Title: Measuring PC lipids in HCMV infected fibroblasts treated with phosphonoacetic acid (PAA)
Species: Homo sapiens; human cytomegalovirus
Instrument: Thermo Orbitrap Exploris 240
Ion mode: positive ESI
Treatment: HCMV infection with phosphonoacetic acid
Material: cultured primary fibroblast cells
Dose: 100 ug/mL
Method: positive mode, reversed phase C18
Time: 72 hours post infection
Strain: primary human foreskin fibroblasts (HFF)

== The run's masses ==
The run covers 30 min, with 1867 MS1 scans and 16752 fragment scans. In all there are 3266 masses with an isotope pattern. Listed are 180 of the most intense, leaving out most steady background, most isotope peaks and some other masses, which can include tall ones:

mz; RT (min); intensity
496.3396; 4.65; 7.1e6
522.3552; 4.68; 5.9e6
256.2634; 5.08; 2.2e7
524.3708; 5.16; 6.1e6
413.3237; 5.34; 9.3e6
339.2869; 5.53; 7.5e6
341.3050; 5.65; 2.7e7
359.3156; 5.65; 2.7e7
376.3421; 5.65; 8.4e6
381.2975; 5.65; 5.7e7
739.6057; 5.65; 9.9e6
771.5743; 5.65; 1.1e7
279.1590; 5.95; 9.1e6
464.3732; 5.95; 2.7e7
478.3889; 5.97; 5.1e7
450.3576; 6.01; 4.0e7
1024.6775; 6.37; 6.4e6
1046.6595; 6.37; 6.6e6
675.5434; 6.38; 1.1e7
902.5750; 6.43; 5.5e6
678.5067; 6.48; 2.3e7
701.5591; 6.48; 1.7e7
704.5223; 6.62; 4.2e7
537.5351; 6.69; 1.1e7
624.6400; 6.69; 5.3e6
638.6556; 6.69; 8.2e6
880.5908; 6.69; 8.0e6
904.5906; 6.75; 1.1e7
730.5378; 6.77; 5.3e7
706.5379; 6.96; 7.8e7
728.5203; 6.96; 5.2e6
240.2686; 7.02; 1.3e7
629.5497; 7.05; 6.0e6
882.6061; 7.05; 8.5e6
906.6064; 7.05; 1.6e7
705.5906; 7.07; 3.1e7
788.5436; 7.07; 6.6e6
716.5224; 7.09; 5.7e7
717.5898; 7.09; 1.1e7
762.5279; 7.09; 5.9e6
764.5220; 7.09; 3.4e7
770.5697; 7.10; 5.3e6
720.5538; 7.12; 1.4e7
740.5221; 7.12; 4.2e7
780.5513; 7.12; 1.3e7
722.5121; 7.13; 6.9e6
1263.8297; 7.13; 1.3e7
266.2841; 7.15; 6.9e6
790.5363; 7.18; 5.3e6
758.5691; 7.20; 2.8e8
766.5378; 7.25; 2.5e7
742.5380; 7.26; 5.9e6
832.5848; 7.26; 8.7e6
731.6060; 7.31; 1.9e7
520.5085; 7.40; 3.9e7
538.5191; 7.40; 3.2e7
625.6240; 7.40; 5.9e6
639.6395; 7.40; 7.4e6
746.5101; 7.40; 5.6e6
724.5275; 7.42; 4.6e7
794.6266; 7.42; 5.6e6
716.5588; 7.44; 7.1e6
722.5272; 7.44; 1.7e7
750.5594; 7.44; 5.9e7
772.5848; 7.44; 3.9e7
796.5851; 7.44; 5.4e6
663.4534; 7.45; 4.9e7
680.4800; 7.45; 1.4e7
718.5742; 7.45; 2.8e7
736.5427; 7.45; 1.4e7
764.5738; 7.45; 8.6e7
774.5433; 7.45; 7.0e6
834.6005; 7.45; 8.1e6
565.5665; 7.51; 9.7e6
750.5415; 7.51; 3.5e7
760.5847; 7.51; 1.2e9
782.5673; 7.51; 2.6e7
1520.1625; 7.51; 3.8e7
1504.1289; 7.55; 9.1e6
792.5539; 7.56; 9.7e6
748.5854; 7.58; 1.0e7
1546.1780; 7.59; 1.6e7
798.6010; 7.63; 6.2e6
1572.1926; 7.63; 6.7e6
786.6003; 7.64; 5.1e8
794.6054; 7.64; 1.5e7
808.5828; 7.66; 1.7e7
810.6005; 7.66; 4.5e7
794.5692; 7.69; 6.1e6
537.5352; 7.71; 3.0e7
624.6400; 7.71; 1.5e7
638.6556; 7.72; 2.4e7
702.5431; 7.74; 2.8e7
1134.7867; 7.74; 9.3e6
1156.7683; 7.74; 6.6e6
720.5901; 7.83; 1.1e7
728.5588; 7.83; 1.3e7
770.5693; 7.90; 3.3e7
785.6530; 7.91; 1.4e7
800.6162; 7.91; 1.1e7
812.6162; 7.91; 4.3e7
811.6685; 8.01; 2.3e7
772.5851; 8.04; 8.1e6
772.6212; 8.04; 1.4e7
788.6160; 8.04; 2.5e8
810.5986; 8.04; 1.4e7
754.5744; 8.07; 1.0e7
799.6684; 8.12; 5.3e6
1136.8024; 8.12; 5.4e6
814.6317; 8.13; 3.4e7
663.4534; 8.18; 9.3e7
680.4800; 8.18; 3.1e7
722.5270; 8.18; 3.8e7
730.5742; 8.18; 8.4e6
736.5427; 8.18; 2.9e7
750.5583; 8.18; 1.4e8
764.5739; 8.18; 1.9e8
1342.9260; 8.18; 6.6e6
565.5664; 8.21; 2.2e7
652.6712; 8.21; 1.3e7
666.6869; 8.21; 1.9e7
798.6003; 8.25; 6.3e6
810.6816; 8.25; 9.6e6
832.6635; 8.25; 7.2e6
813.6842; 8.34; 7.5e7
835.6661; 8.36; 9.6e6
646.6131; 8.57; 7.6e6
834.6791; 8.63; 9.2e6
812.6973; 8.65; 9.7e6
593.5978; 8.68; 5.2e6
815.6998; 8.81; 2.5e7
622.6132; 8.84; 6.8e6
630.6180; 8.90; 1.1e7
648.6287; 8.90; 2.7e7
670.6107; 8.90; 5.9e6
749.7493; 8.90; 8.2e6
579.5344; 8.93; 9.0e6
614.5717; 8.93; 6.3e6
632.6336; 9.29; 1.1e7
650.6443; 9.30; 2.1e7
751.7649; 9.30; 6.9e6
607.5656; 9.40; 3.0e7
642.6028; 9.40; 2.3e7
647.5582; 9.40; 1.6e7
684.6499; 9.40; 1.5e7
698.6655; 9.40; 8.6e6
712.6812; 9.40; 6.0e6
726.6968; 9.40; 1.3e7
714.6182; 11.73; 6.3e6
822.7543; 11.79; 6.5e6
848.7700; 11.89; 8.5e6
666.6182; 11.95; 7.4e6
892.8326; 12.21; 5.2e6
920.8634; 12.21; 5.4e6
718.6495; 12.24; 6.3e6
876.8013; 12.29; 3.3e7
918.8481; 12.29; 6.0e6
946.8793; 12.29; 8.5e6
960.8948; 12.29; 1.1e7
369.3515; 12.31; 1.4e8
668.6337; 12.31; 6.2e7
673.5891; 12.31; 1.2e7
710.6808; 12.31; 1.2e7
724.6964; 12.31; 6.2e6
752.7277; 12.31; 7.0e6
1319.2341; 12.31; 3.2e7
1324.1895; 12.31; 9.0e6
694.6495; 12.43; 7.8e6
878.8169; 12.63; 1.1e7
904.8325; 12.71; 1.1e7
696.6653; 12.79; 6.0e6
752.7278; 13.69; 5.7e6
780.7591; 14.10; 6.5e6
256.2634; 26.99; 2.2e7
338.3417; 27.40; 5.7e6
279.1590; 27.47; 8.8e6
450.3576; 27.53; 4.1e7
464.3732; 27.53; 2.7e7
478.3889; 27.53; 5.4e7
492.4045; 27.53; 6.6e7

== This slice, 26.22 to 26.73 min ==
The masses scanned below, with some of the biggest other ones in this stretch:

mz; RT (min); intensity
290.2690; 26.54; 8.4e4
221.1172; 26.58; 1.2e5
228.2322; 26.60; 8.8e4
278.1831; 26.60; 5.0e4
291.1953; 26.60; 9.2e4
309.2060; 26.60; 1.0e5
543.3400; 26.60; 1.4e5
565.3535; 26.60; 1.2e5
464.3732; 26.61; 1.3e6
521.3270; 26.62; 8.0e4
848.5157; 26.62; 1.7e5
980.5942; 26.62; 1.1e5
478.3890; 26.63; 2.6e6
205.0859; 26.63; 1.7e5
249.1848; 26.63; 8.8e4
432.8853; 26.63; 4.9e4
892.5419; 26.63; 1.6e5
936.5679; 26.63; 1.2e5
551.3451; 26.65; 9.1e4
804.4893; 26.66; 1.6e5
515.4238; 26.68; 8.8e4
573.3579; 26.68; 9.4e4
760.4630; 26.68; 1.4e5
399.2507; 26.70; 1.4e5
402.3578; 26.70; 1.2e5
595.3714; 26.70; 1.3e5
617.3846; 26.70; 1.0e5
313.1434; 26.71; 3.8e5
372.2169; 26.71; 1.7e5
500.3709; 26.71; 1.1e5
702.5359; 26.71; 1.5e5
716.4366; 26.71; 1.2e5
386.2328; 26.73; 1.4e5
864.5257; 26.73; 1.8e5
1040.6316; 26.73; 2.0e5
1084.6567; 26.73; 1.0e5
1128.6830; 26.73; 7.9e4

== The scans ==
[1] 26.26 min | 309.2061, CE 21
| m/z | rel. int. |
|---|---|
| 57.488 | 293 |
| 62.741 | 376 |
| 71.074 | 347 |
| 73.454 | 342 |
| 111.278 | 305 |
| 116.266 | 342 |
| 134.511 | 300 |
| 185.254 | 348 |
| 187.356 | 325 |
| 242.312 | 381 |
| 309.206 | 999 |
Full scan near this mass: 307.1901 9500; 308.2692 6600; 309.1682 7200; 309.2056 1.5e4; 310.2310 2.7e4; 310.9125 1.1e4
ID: Ion formula C18H29O4+; adduct and structure open. This scan alone may not settle the call. Some main peaks are unassigned, so the spectrum may be mixed.

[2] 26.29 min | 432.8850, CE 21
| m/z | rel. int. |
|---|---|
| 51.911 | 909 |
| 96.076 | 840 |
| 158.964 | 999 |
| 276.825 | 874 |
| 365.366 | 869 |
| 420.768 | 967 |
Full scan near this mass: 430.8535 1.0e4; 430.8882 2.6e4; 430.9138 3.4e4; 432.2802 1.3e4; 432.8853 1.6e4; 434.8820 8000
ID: Likely inorganic or metal-containing ion.

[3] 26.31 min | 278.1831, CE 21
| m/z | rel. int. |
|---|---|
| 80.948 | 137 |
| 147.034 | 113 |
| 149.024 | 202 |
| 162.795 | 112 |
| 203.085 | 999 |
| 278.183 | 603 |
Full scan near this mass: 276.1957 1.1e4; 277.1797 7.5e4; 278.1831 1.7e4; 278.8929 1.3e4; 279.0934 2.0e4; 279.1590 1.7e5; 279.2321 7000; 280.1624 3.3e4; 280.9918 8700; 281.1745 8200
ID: Ion formula probably C17H25O3+. The selected precursor is its M+1 isotope peak.

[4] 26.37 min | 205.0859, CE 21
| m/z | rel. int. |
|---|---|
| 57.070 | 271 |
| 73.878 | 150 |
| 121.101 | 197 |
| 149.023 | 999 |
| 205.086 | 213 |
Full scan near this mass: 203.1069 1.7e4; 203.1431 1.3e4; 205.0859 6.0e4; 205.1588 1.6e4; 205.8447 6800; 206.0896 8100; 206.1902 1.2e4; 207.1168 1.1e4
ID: Ion formula C12H13O3+; adduct and structure open.
Annotated peaks: 205.086 = C12H13O3+ precursor; 149.023 = C8H5O3+ (C4H8 lost); 121.101 = C9H13+ (C3O3 lost); 57.070 = C4H9+

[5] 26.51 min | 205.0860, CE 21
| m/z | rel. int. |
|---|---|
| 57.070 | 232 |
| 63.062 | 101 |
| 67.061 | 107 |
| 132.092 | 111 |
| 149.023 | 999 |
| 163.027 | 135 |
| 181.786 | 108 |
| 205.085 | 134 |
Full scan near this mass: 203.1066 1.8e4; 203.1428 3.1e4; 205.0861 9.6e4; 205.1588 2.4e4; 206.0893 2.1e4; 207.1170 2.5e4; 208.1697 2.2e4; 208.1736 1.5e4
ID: Ion formula C12H13O3+; adduct and structure open.
Annotated peaks: 205.085 = C12H13O3+ precursor; 149.023 = C8H5O3+ (C4H8 lost); 57.070 = C4H9+

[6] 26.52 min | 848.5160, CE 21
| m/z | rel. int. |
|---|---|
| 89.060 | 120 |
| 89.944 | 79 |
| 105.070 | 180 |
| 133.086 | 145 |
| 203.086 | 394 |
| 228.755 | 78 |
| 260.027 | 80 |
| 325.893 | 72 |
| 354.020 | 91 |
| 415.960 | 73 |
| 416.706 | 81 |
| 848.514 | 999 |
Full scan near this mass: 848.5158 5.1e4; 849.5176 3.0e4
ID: Ion formula probably C46H74NO13+. This scan alone may not settle the call.
Annotated peaks: 848.514 = C46H74NO13+ precursor; 203.086 = C16H11+; 105.070 = C8H9+

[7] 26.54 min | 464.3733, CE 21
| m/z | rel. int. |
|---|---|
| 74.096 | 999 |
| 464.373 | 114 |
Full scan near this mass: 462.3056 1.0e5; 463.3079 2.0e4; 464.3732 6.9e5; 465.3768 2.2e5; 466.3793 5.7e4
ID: Ion formula probably C28H50NO4+.
Annotated peaks: 464.373 = C28H50NO4+ precursor; 74.096 = C4H12N+

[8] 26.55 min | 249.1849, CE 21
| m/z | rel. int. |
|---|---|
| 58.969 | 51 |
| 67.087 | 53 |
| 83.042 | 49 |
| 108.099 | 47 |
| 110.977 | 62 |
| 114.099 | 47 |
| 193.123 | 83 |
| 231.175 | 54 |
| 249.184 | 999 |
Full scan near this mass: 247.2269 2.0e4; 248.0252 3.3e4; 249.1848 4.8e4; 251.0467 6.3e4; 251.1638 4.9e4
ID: Ion formula C16H25O2+; adduct and structure open.

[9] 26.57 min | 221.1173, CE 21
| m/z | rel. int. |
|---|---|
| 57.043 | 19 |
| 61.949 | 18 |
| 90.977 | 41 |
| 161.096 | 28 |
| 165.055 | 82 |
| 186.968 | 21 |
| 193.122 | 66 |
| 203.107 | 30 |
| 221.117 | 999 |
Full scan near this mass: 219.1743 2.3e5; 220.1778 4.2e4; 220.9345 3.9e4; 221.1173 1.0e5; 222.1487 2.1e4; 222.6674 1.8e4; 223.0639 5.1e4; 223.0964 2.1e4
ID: Ion formula probably C13H17O3+.
Ranked candidates for C13H16O3 [M+H]+: 0.07 7-methoxy-2,2-dimethyl-3,4-dihydrochromene-6-carbaldehyde, COc1cc2c(cc1C=O)CCC(C)(C)O2; 0.07 2,3,7,7-tetramethyl-6,8-dihydrochromene-4,5-dione, Cc1oc2c(c(=O)c1C)C(=O)CC(C)(C)C2; 0.06 5,6-dimethoxy-3,3-dimethyl-2H-inden-1-one, COc1cc2c(cc1OC)C(C)(C)CC2=O; 0.80 other
Annotated peaks: 221.117 = C13H17O3+ precursor; 203.107 = C13H15O2+ (H2O lost); 193.122 = C12H17O2+ (CO lost); 165.055 = C9H9O3+ (C4H8 lost); 161.096 = C11H13O+ (C2H4O2 lost)

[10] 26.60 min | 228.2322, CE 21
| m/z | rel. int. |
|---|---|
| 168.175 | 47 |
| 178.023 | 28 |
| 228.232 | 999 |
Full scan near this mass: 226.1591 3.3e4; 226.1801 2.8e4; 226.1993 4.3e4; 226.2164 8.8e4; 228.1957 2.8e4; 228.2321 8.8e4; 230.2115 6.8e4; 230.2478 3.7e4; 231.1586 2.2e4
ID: Ion formula probably C14H30NO+. This scan alone may not settle the call.
Annotated peaks: 228.232 = C14H30NO+ precursor; 168.175 = C11H22N+ (C3H8O lost)

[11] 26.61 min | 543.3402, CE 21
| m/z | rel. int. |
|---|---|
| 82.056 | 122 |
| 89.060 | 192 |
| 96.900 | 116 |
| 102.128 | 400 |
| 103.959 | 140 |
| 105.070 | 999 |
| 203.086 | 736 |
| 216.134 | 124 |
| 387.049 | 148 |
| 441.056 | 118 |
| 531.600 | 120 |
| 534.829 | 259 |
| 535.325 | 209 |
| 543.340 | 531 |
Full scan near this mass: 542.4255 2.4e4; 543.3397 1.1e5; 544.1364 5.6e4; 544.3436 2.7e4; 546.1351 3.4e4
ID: Ranked ion formulas (unconfirmed): C26H47N4O8+, score 0.24.

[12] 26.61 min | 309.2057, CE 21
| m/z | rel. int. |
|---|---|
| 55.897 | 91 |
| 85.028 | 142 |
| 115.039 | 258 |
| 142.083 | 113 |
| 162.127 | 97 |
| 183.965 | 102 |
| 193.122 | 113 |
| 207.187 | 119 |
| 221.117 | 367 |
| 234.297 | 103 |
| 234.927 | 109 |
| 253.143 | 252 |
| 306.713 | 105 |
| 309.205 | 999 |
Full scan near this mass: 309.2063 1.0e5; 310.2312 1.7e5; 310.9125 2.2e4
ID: Ion formula probably C18H29O4+. This scan alone may not settle the call.
Annotated peaks: 309.205 = C18H29O4+ precursor; 253.143 = C14H21O4+ (C4H8 lost); 221.117 = C13H17O3+ (C5H12O lost); 193.122 = C12H17O2+; 115.039 = C5H7O3+; 85.028 = C4H5O2+

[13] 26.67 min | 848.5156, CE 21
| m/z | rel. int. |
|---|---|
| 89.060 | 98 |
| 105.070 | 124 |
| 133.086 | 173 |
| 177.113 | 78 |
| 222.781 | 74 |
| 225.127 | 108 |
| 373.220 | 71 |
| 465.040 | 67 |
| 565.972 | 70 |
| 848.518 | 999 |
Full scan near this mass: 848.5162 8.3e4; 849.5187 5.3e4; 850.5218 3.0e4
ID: Ion formula probably C46H74NO13+. This scan alone may not settle the call.
Annotated peaks: 848.518 = C46H74NO13+ precursor; 225.127 = C16H17O+; 105.070 = C8H9+

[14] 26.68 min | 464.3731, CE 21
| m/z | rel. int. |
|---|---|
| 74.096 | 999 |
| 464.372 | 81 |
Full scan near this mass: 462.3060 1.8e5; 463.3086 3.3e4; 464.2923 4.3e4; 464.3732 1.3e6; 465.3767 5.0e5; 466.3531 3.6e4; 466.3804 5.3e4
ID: Ion formula probably C28H50NO4+.
Annotated peaks: 464.372 = C28H50NO4+ precursor; 74.096 = C4H12N+

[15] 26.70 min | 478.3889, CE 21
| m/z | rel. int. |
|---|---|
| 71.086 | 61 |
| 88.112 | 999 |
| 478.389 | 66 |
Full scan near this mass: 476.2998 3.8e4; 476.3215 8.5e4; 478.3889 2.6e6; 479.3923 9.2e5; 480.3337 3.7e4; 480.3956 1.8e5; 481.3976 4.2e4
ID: Ion formula probably C29H52NO4+.
Annotated peaks: 478.389 = C29H52NO4+ precursor; 88.112 = C5H14N+; 71.086 = C5H11+

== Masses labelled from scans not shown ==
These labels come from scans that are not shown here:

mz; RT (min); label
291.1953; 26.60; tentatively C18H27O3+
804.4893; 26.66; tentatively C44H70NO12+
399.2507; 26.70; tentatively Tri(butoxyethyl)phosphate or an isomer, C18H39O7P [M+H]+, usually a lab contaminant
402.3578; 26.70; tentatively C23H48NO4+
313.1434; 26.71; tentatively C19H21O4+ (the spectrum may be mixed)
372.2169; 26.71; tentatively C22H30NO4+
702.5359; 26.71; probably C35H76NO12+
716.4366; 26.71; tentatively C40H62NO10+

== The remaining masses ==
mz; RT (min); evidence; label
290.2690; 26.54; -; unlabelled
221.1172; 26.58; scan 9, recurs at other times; tentatively C13H17O3+ (perhaps background, or a peak's tail)
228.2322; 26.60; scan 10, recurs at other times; tentatively C14H30NO+ (perhaps background, or a peak's tail)
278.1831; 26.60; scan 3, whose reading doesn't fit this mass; unlabelled
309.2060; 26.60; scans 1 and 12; probably C18H29O4+ (the spectrum may be mixed)
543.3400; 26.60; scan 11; unlabelled
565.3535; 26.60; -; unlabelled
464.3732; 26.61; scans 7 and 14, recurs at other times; tentatively C28H50NO4+ (perhaps background, or a peak's tail)
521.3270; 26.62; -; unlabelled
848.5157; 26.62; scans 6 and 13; tentatively C46H74NO13+
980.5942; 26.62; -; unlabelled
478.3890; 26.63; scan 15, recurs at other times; tentatively C29H52NO4+ (perhaps background, or a peak's tail)
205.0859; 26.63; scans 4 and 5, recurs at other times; C12H13O3+ (perhaps background, or a peak's tail)
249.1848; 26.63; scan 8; probably C16H25O2+
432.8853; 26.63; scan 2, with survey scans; probably an isotope peak of 430.8883
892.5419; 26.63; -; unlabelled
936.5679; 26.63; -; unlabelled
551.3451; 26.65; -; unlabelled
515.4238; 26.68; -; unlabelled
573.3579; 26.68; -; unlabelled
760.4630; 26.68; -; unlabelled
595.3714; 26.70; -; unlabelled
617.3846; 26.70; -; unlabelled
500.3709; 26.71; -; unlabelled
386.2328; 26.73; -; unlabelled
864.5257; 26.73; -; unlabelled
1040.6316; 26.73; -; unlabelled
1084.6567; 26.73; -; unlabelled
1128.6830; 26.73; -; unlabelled